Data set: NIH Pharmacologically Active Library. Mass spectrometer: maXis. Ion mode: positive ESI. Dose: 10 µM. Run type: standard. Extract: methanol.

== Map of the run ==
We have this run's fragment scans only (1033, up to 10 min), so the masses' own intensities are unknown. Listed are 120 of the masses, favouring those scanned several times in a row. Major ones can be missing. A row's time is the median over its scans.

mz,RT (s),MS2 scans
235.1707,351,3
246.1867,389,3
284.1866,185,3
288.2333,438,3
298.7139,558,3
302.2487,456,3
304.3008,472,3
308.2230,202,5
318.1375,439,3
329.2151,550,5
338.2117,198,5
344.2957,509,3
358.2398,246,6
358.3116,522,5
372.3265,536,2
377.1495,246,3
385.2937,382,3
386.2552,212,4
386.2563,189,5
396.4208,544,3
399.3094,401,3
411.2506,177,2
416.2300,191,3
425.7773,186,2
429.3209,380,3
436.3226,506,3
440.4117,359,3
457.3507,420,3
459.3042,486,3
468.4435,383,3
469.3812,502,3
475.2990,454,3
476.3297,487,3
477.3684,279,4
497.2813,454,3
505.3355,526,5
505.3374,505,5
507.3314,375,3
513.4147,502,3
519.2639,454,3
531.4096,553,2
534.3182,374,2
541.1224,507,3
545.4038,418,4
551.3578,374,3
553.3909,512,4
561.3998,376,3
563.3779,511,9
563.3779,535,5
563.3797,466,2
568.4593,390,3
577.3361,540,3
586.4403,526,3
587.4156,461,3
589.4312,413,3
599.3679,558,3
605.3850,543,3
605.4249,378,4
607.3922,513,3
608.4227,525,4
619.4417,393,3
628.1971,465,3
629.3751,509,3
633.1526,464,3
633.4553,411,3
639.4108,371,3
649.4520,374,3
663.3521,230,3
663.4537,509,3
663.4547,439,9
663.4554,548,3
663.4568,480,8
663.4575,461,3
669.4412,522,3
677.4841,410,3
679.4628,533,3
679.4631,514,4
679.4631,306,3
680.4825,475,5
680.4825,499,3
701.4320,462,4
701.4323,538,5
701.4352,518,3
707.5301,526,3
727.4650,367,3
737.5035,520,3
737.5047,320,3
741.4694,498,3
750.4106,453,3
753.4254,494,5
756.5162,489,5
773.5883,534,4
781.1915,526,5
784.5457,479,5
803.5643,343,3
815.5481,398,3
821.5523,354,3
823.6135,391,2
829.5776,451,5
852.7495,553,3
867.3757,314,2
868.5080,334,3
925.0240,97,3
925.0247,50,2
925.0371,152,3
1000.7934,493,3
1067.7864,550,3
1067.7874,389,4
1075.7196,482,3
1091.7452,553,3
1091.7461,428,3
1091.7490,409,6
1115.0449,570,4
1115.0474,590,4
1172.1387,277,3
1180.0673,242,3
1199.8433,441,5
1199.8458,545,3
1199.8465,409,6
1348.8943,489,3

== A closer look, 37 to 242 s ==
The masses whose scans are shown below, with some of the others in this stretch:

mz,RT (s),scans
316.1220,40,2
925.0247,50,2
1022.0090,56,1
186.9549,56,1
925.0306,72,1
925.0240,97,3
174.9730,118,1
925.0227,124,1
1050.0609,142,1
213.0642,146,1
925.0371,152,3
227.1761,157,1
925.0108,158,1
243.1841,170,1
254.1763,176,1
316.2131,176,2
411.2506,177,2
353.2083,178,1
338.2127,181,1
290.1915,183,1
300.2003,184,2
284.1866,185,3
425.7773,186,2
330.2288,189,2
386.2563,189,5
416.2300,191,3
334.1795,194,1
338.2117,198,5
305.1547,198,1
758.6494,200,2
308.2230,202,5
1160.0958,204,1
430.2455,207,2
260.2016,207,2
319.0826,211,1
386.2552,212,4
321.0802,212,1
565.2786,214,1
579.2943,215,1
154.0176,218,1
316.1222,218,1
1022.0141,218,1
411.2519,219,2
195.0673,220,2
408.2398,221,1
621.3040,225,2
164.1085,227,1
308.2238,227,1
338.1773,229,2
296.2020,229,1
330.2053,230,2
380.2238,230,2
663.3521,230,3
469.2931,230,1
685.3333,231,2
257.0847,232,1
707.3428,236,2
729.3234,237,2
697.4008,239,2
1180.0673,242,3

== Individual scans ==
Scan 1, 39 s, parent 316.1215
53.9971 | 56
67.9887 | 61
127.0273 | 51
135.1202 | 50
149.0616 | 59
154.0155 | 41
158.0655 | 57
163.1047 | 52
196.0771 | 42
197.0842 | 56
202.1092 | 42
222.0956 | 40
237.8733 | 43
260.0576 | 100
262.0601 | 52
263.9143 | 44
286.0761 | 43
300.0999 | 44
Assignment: Bumetrizole, Cc1cc(-n2nc3ccc(Cl)cc3n2)c(O)c(C(C)(C)C)c1 or a close isomer (C17H18ClN3O, [M+H]+). Confidence 1.00. Class: Azoles.
Structure candidates for C17H18ClN3O [M+H]+, most likely first:
- Bumetrizole, Cc1cc(-n2nc3ccc(Cl)cc3n2)c(O)c(C(C)(C)C)c1, p=0.43
- other, p=0.57
Peak formulas, by exact mass:
- 53.9971 C2NO+
- 154.0155 C6H5ClN3+
- 196.0771 C13H10NO+
- 197.0842 C10H14ClN2+
- 260.0576 C13H11ClN3O+ (loss of C4H8)
- 286.0761 C15H13ClN3O+ (loss of C2H6)

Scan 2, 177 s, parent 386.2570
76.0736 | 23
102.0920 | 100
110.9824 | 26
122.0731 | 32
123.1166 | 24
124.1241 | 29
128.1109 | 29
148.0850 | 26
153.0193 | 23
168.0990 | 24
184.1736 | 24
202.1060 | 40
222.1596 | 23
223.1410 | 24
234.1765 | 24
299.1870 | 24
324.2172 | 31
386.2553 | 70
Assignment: [M+H]+ of C21H31N5O2; best candidate, uncertain: buspirone, O=C1CC2(CCCC2)CC(=O)N1CCCCN1CCN(c2ncccn2)CC1. Confidence 0.56. Class: Diazinanes. This scan alone may not settle the call.
Structure candidates for C21H31N5O2 [M+H]+, most likely first:
- buspirone, O=C1CC2(CCCC2)CC(=O)N1CCCCN1CCN(c2ncccn2)CC1, p=0.56
- other, p=0.44
Peak formulas, by exact mass:
- 102.0920 C5H12NO+
- 123.1166 C9H15+
- 148.0850 C8H10N3+
- 202.1060 C10H12N5+
- 222.1596 C12H20N3O+
- 299.1870 C17H23N4O+ (loss of C4H9NO)
- 324.2172 C19H26N5+ (loss of C2H6O2)
- 386.2553 C21H32N5O2+ (precursor)

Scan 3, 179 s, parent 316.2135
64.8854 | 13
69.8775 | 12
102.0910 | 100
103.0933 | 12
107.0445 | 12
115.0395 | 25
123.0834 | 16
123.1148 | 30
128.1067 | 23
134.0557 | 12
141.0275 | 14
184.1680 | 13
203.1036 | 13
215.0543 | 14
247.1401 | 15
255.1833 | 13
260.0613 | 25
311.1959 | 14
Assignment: Ion formula probably C16H30NO5+. This scan alone may not settle the call. Confidence 0.79.
Structure candidates, most likely first:
- COC(=O)CCC(=O)OCCN1C(C)(C)CC(O)CC1(C)C as [M+H]+, p=0.10
- CCC=CC[N+](C)(CCOC)CCOC(=O)CCC(=O)OC as [M]+, p=0.05
- COC(=O)CCC(=O)OCCN1C(C)(C)CCC(O)C1(C)C as [M+H]+, p=0.03
- other, p=0.82
Peak formulas, by exact mass:
- 102.0910 C5H12NO+
- 115.0395 C5H7O3+
- 123.1148 C9H15+
- 128.1067 C7H14NO+
- 184.1680 C11H22NO+

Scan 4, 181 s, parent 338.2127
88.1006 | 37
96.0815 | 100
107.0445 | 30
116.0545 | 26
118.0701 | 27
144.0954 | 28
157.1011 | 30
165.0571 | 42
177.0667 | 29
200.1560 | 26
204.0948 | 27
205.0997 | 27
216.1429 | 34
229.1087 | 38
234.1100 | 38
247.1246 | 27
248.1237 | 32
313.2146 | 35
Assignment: [M+H]+ of C22H27NO2; best candidate, uncertain: lobeline, CN1C(CC(=O)c2ccccc2)CCCC1CC(O)c1ccccc1. Some main peaks are unassigned, so the spectrum may be mixed.

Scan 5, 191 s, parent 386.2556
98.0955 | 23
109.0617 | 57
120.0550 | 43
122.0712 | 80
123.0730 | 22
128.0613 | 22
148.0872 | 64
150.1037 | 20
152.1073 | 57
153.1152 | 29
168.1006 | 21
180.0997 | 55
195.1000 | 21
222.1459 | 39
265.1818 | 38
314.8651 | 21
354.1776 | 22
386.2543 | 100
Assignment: [M+H]+ of C21H31N5O2, probably buspirone, O=C1CC2(CCCC2)CC(=O)N1CCCCN1CCN(c2ncccn2)CC1. Confidence 0.77. Class: Diazinanes.
Structure candidates for C21H31N5O2 [M+H]+, most likely first:
- buspirone, O=C1CC2(CCCC2)CC(=O)N1CCCCN1CCN(c2ncccn2)CC1, p=0.77
- CC1CCc2c(c(O)n(CCCCN3CCN(c4ncccn4)CC3)c2O)C1, p=0.13
- other, p=0.10
Peak formulas, by exact mass:
- 98.0955 C6H12N+
- 120.0550 C6H6N3+
- 122.0712 C6H8N3+
- 148.0872 C8H10N3+
- 152.1073 C9H14NO+
- 168.1006 C9H14NO2+ (*N1C(=O)CC2(CCCC2)CC1=O)
- 386.2543 C21H32N5O2+ (precursor)

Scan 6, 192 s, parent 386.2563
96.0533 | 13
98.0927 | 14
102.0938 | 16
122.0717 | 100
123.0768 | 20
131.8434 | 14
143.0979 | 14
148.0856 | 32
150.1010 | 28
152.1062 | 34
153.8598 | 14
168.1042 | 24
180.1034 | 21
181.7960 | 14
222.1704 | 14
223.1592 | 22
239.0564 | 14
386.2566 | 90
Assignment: [M+H]+ of C21H31N5O2; best candidate, uncertain: buspirone, O=C1CC2(CCCC2)CC(=O)N1CCCCN1CCN(c2ncccn2)CC1. Confidence 0.61. Class: Diazinanes.
Structure candidates for C21H31N5O2 [M+H]+, most likely first:
- buspirone, O=C1CC2(CCCC2)CC(=O)N1CCCCN1CCN(c2ncccn2)CC1, p=0.61
- other, p=0.39
Peak formulas, by exact mass:
- 122.0717 C6H8N3+
- 148.0856 C8H10N3+
- 150.1010 C8H12N3+
- 152.1062 C9H14NO+
- 180.1034 C10H14NO2+
- 222.1704 C11H20N5+
- 386.2566 C21H32N5O2+ (precursor)

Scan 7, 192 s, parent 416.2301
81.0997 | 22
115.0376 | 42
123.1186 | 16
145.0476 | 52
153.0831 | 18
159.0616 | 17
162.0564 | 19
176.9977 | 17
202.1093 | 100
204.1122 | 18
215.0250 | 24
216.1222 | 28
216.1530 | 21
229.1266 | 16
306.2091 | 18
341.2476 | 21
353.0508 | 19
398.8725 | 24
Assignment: The ion is C20H34NO8+. This scan alone may not settle the call.

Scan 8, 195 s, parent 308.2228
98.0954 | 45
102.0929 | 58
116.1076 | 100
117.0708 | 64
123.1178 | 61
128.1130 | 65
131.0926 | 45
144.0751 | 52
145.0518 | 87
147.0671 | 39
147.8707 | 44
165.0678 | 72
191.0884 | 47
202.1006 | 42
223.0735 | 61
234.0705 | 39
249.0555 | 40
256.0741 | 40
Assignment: Ion formula probably C18H30NO3+. Some main peaks are unassigned, so the spectrum may be mixed.

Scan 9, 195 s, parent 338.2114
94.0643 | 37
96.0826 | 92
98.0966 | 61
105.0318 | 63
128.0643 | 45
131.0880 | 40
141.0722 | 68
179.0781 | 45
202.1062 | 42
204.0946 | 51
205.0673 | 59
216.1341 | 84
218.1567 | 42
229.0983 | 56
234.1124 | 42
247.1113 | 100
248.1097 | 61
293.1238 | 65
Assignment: Ion formula probably C22H28NO2+. Some main peaks are unassigned, so the spectrum may be mixed.

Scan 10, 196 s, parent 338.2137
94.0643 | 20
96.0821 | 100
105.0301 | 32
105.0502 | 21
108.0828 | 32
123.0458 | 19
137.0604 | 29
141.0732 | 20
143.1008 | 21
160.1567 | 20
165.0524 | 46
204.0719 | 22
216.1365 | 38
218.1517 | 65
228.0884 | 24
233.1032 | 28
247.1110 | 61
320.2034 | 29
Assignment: [M+H]+ of C22H27NO2; best candidate, uncertain: lobeline, CN1C(CC(=O)c2ccccc2)CCCC1CC(O)c1ccccc1. Some main peaks are unassigned, so the spectrum may be mixed.

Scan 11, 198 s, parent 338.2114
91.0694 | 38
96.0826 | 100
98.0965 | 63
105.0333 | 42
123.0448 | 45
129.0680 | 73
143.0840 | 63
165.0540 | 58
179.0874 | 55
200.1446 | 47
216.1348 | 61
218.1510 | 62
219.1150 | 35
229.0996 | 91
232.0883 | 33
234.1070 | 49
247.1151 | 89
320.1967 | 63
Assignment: Ion formula probably C22H28NO2+. Some main peaks are unassigned, so the spectrum may be mixed.

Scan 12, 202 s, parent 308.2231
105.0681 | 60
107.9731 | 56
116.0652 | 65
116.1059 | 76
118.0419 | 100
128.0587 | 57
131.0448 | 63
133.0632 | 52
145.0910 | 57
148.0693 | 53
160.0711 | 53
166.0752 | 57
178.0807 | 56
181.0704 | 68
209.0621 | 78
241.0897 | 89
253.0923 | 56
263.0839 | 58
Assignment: Ion formula probably C18H30NO3+. This scan alone may not settle the call. Some main peaks are unassigned, so the spectrum may be mixed.

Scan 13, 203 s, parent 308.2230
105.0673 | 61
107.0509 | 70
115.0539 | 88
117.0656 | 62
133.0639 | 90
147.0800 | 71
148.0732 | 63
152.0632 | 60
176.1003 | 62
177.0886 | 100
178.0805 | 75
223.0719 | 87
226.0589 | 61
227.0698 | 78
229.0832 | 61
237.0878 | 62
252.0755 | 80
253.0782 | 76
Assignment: Ion formula probably C18H30NO3+. Some main peaks are unassigned, so the spectrum may be mixed.

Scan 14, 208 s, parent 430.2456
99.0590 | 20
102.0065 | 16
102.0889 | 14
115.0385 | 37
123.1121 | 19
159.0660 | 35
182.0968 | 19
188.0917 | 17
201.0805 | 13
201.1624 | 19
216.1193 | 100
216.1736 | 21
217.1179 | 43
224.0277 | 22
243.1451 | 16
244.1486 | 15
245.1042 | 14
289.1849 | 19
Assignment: The ion is C21H36NO8+. This scan alone may not settle the call.

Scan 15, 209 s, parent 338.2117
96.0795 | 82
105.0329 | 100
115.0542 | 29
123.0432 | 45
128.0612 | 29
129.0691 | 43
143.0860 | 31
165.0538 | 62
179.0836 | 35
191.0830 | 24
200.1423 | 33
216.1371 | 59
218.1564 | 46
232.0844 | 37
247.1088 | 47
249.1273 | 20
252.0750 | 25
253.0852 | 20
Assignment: [M+H]+ of C22H27NO2; best candidate, uncertain: lobeline, CN1C(CC(=O)c2ccccc2)CCCC1CC(O)c1ccccc1. Confidence 0.61.
Structure candidates for C22H27NO2 [M+H]+, most likely first:
- lobeline, CN1C(CC(=O)c2ccccc2)CCCC1CC(O)c1ccccc1, p=0.61
- other, p=0.39
Peak formulas, by exact mass:
- 96.0795 C6H10N+
- 105.0329 C7H5O+
- 115.0542 C9H7+
- 123.0432 C7H7O2+
- 129.0691 C10H9+
- 143.0860 C11H11+
- 179.0836 C14H11+
- 191.0830 C15H11+
- 200.1423 C14H18N+
- 216.1371 C14H18NO+
- 249.1273 C18H17O+ (loss of C4H11NO)

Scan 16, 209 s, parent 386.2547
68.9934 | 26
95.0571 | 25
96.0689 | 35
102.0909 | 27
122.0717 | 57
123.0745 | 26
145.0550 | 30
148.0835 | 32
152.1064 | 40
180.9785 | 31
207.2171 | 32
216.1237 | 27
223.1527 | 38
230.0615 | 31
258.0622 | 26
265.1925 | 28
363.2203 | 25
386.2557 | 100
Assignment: [M+H]+ of C21H31N5O2; best candidate, uncertain: buspirone, O=C1CC2(CCCC2)CC(=O)N1CCCCN1CCN(c2ncccn2)CC1. Confidence 0.61. Class: Diazinanes.
Structure candidates for C21H31N5O2 [M+H]+, most likely first:
- buspirone, O=C1CC2(CCCC2)CC(=O)N1CCCCN1CCN(c2ncccn2)CC1, p=0.61
- other, p=0.39
Peak formulas, by exact mass:
- 102.0909 C5H12NO+
- 122.0717 C6H8N3+
- 152.1064 C9H14NO+
- 216.1237 C11H14N5+
- 223.1527 C11H19N4O+
- 386.2557 C21H32N5O2+ (precursor)

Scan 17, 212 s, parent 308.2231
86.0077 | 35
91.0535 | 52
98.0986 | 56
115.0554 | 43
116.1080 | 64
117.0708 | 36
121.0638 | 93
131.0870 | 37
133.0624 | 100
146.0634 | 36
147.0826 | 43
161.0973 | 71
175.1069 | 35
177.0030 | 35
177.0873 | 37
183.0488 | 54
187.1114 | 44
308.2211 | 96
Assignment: Ion formula probably C18H30NO3+.

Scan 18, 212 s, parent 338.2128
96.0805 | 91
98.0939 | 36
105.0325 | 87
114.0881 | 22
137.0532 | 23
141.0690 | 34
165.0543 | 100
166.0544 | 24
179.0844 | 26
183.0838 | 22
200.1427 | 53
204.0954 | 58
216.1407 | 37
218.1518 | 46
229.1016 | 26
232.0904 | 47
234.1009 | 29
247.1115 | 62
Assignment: Ion formula probably C22H28NO2+. Some main peaks are unassigned, so the spectrum may be mixed.

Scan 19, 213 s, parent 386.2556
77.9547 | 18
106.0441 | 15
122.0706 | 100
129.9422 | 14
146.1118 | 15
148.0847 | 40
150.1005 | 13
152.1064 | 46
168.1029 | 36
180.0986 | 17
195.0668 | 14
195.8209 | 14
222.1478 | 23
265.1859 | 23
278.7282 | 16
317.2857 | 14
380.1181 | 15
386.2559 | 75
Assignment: [M+H]+ of C21H31N5O2; best candidate, uncertain: buspirone, O=C1CC2(CCCC2)CC(=O)N1CCCCN1CCN(c2ncccn2)CC1. Confidence 0.61.
Structure candidates for C21H31N5O2 [M+H]+, most likely first:
- buspirone, O=C1CC2(CCCC2)CC(=O)N1CCCCN1CCN(c2ncccn2)CC1, p=0.61
- other, p=0.39
Peak formulas, by exact mass:
- 122.0706 C6H8N3+
- 148.0847 C8H10N3+
- 150.1005 C8H12N3+
- 152.1064 C9H14NO+
- 168.1029 C9H14NO2+
- 195.0668 C11H7N4+
- 222.1478 C13H20NO2+
- 386.2559 C21H32N5O2+ (precursor)

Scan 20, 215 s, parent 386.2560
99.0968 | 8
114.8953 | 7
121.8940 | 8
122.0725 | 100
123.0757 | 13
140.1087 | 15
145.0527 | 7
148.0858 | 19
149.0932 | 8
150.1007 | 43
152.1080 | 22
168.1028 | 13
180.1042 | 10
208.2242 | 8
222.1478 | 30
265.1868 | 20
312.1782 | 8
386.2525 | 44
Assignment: [M+H]+ of C21H31N5O2, probably buspirone, O=C1CC2(CCCC2)CC(=O)N1CCCCN1CCN(c2ncccn2)CC1. Confidence 0.84.
Structure candidates for C21H31N5O2 [M+H]+, most likely first:
- buspirone, O=C1CC2(CCCC2)CC(=O)N1CCCCN1CCN(c2ncccn2)CC1, p=0.84
- other, p=0.16
Peak formulas, by exact mass:
- 148.0858 C8H10N3+
- 150.1007 C8H12N3+
- 152.1080 C9H14NO+
- 168.1028 C9H14NO2+ (*N1C(=O)CC2(CCCC2)CC1=O)
- 222.1478 C13H20NO2+ (*CCCCN1C(=O)CC2(CCCC2)CC1=O)
- 312.1782 C17H22N5O+ (loss of C4H10O)
- 386.2525 C21H32N5O2+ (precursor)

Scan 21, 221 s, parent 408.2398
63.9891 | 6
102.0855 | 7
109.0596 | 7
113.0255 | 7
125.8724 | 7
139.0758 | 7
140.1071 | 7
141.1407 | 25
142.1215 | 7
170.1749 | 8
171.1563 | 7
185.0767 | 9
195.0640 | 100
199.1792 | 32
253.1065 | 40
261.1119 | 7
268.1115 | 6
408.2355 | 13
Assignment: Likely buspirone, O=C1CC2(CCCC2)CC(=O)N1CCCCN1CCN(c2ncccn2)CC1 or a close isomer (C21H31N5O2, [M+Na]+). Another ion of the same compound would help confirm this. Confidence 0.72.
Peak formulas, by exact mass:
- 139.0758 C8H11O2+
- 140.1071 C8H14NO+
- 142.1215 C8H16NO+
- 199.1792 C11H23N2O+
- 261.1119 C14H14N4Na+
- 408.2355 C21H31N5NaO2+ (precursor)

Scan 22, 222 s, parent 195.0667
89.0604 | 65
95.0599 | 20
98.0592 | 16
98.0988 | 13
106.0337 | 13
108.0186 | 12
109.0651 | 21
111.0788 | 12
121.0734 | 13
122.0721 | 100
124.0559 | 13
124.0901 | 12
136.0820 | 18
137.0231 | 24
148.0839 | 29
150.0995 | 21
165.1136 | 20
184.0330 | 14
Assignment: Ion formula probably C10H11O4+. Some main peaks are unassigned, so the spectrum may be mixed.

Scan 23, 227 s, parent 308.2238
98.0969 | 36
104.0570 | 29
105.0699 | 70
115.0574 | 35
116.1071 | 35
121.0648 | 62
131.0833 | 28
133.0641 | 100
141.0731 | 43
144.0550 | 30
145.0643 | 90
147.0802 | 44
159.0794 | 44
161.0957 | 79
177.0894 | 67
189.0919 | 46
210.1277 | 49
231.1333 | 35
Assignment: [M+H]+ of C18H29NO3; best candidate, uncertain: Betaxolol, CC(C)NCC(O)COc1ccc(CCOCC2CC2)cc1. Confidence 0.61.
Structure candidates for C18H29NO3 [M+H]+, most likely first:
- Betaxolol, CC(C)NCC(O)COc1ccc(CCOCC2CC2)cc1, p=0.61
- other, p=0.39
Peak formulas, by exact mass:
- 98.0969 C6H12N+
- 105.0699 C8H9+
- 116.1071 C6H14NO+
- 121.0648 C8H9O+
- 131.0833 C10H11+
- 133.0641 C9H9O+
- 145.0643 C10H9O+
- 147.0802 C10H11O+
- 159.0794 C11H11O+
- 161.0957 C11H13O+
- 177.0894 C11H13O2+
- 210.1277 C15H16N+

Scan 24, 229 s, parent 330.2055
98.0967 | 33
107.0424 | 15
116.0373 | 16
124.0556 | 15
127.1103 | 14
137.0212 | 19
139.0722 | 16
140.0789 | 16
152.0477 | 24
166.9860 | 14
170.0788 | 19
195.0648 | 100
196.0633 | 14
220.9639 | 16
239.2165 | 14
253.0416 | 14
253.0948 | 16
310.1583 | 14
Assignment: Comes out with scan 23, and the two masses fit one molecule, C18H29NO3, as [M+H]+ there and [M+Na]+ here. So this ion is probably C18H29NNaO3+.

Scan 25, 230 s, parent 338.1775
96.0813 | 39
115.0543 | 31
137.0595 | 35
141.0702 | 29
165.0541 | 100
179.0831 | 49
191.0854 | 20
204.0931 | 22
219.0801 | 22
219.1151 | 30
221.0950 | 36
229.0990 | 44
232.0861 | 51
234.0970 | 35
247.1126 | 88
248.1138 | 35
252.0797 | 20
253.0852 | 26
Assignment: Olopatadine, CN(C)CCC=C1c2ccccc2COc2ccc(CC(=O)O)cc21 or a close isomer (C21H23NO3, [M+H]+). Confidence 1.00. Class: Benzoxepines.
Structure candidates for C21H23NO3 [M+H]+, most likely first:
- Olopatadine, CN(C)CCC=C1c2ccccc2COc2ccc(CC(=O)O)cc21, p=0.31
- other, p=0.69
Peak formulas, by exact mass:
- 96.0813 C6H10N+
- 115.0543 C9H7+
- 137.0595 C8H9O2+
- 141.0702 C11H9+
- 165.0541 C9H9O3+
- 179.0831 C14H11+
- 191.0854 C15H11+
- 219.0801 C16H11O+
- 219.1151 C17H15+
- 221.0950 C16H13O+
- 229.0990 C18H13+
- 247.1126 C18H15O+ (loss of C3H9NO2)
- 253.0852 C16H13O3+ (loss of C5H11N)

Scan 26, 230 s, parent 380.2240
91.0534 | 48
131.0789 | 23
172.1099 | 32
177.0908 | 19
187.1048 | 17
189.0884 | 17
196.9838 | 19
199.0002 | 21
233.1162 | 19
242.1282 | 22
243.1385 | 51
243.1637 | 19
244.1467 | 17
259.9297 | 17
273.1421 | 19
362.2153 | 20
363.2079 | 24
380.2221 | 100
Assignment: [M+H]+ of C24H29NO3; best candidate, uncertain: donepezil, COc1cc2c(cc1OC)C(=O)C(CC1CCN(Cc3ccccc3)CC1)C2.

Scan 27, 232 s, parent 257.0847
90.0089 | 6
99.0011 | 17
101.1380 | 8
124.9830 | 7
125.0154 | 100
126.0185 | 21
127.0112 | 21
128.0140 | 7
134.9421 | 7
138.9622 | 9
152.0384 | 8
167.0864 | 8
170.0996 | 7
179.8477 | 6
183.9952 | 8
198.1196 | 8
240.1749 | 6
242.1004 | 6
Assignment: [M+H]+ of C15H13ClN2, probably Chlormidazole, Cc1nc2ccccc2n1Cc1ccc(Cl)cc1. Confidence 0.88.
Structure candidates for C15H13ClN2 [M+H]+, most likely first:
- Chlormidazole, Cc1nc2ccccc2n1Cc1ccc(Cl)cc1, p=0.88
- other, p=0.12
Peak formulas, by exact mass:
- 90.0089 C3H5ClN+
- 99.0011 C5H4Cl+
- 125.0154 C7H6Cl+ chlorobenzyl
- 167.0864 C13H11+ (loss of C2H3ClN2)

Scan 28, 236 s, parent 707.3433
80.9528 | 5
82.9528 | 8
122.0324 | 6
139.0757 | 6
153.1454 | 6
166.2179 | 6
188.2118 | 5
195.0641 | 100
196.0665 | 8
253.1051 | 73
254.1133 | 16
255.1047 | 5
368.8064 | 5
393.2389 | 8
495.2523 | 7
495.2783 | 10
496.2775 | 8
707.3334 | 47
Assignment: Ion formula probably C41H47N4O7+. Confidence 0.58.
Structure candidates for C41H46N4O7 [M+H]+, most likely first:
- COc1cc(C(=O)N2CCC(CCN3CCC(C(=O)c4nc5ccccc5n4Cc4ccc(CO)o4)CC3)(c3ccccc3)C2)cc(OC)c1OC, p=0.14
- COc1cc(C(=O)N2CCC(CCN3CCC(C(=O)c4nc5ccccc5n4CCOc4ccco4)CC3)(c3ccccc3)C2)cc(OC)c1OC, p=0.09
- COc1cc(C(=O)N2CCC(CCN3CCC(C(=O)c4nc5ccccc5n4C(C)c4ccc(O)o4)CC3)(c3ccccc3)C2)cc(OC)c1OC, p=0.04
- other, p=0.73
Peak formulas, by exact mass:
- 139.0757 C8H11O2+
- 188.2118 C10H26N3+
- 254.1133 C11H16N3O4+
- 707.3334 C41H47N4O7+ (precursor)

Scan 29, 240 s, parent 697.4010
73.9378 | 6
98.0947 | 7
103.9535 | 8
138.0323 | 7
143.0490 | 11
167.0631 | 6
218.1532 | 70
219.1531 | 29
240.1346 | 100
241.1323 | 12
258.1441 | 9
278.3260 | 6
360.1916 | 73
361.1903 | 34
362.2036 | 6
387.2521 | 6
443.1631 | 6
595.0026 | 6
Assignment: [2M+Na]+ of C22H27NO2; a weak lead is lobeline, CN1C(CC(=O)c2ccccc2)CCCC1CC(O)c1ccccc1 or something close to it. Another ion of the same compound would help confirm this. Confidence 0.64.
Peak formulas, by exact mass:
- 98.0947 C6H12N+
- 143.0490 C10H7O+
- 240.1346 C14H19NNaO+
- 258.1441 C14H21NNaO2+

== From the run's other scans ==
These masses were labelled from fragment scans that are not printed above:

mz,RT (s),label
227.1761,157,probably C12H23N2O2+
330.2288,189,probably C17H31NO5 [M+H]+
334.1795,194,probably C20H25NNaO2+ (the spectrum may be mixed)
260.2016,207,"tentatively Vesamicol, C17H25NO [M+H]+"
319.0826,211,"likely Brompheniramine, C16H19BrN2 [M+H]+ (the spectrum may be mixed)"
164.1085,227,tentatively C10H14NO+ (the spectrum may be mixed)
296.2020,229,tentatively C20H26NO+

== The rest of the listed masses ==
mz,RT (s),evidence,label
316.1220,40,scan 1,"Bumetrizole or an isomer, C17H18ClN3O [M+H]+, usually a lab contaminant"
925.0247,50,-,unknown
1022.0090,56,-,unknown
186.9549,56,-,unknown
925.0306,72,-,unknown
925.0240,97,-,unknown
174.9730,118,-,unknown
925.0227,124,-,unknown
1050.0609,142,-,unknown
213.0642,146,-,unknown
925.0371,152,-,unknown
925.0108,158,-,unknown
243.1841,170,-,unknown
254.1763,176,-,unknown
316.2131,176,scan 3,tentatively C16H30NO5+
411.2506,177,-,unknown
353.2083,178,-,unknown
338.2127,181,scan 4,"tentatively lobeline, C22H27NO2 [M+H]+ (the spectrum may be mixed)"
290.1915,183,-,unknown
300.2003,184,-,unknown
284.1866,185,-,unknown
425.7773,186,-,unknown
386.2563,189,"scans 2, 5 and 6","likely buspirone, C21H31N5O2 [M+H]+"
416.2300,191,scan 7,probably C20H34NO8+
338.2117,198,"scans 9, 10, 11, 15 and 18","tentatively lobeline, C22H27NO2 [M+H]+ (the spectrum may be mixed)"
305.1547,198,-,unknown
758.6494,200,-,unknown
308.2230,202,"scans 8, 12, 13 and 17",tentatively C18H30NO3+ (the spectrum may be mixed)
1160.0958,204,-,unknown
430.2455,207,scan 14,probably C21H36NO8+
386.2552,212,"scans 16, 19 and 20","likely buspirone, C21H31N5O2 [M+H]+"
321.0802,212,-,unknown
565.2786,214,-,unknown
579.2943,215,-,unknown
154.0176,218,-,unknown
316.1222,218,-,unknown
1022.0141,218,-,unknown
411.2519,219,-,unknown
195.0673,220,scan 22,tentatively C10H11O4+ (the spectrum may be mixed)
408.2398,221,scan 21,"likely buspirone or an isomer, C21H31N5O2 [M+Na]+"
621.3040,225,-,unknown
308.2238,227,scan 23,"tentatively Betaxolol, C18H29NO3 [M+H]+"
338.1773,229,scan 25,"Olopatadine or an isomer, C21H23NO3 [M+H]+"
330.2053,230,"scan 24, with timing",probably [M+Na]+ of the molecule that gives 308.2238 (tentatively Betaxolol)
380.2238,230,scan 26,"tentatively donepezil, C24H29NO3 [M+H]+"
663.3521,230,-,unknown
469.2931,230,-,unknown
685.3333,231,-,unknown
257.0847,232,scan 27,"likely Chlormidazole, C15H13ClN2 [M+H]+"
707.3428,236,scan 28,tentatively C41H47N4O7+
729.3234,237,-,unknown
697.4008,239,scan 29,"tentatively lobeline or an isomer, C22H27NO2 [2M+Na]+"
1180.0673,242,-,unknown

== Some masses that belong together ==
- At 227 s, 2 masses probably come from one molecule, tentatively Betaxolol (C18H29NO3): 308.2238 [M+H]+ and 330.2053 [M+Na]+.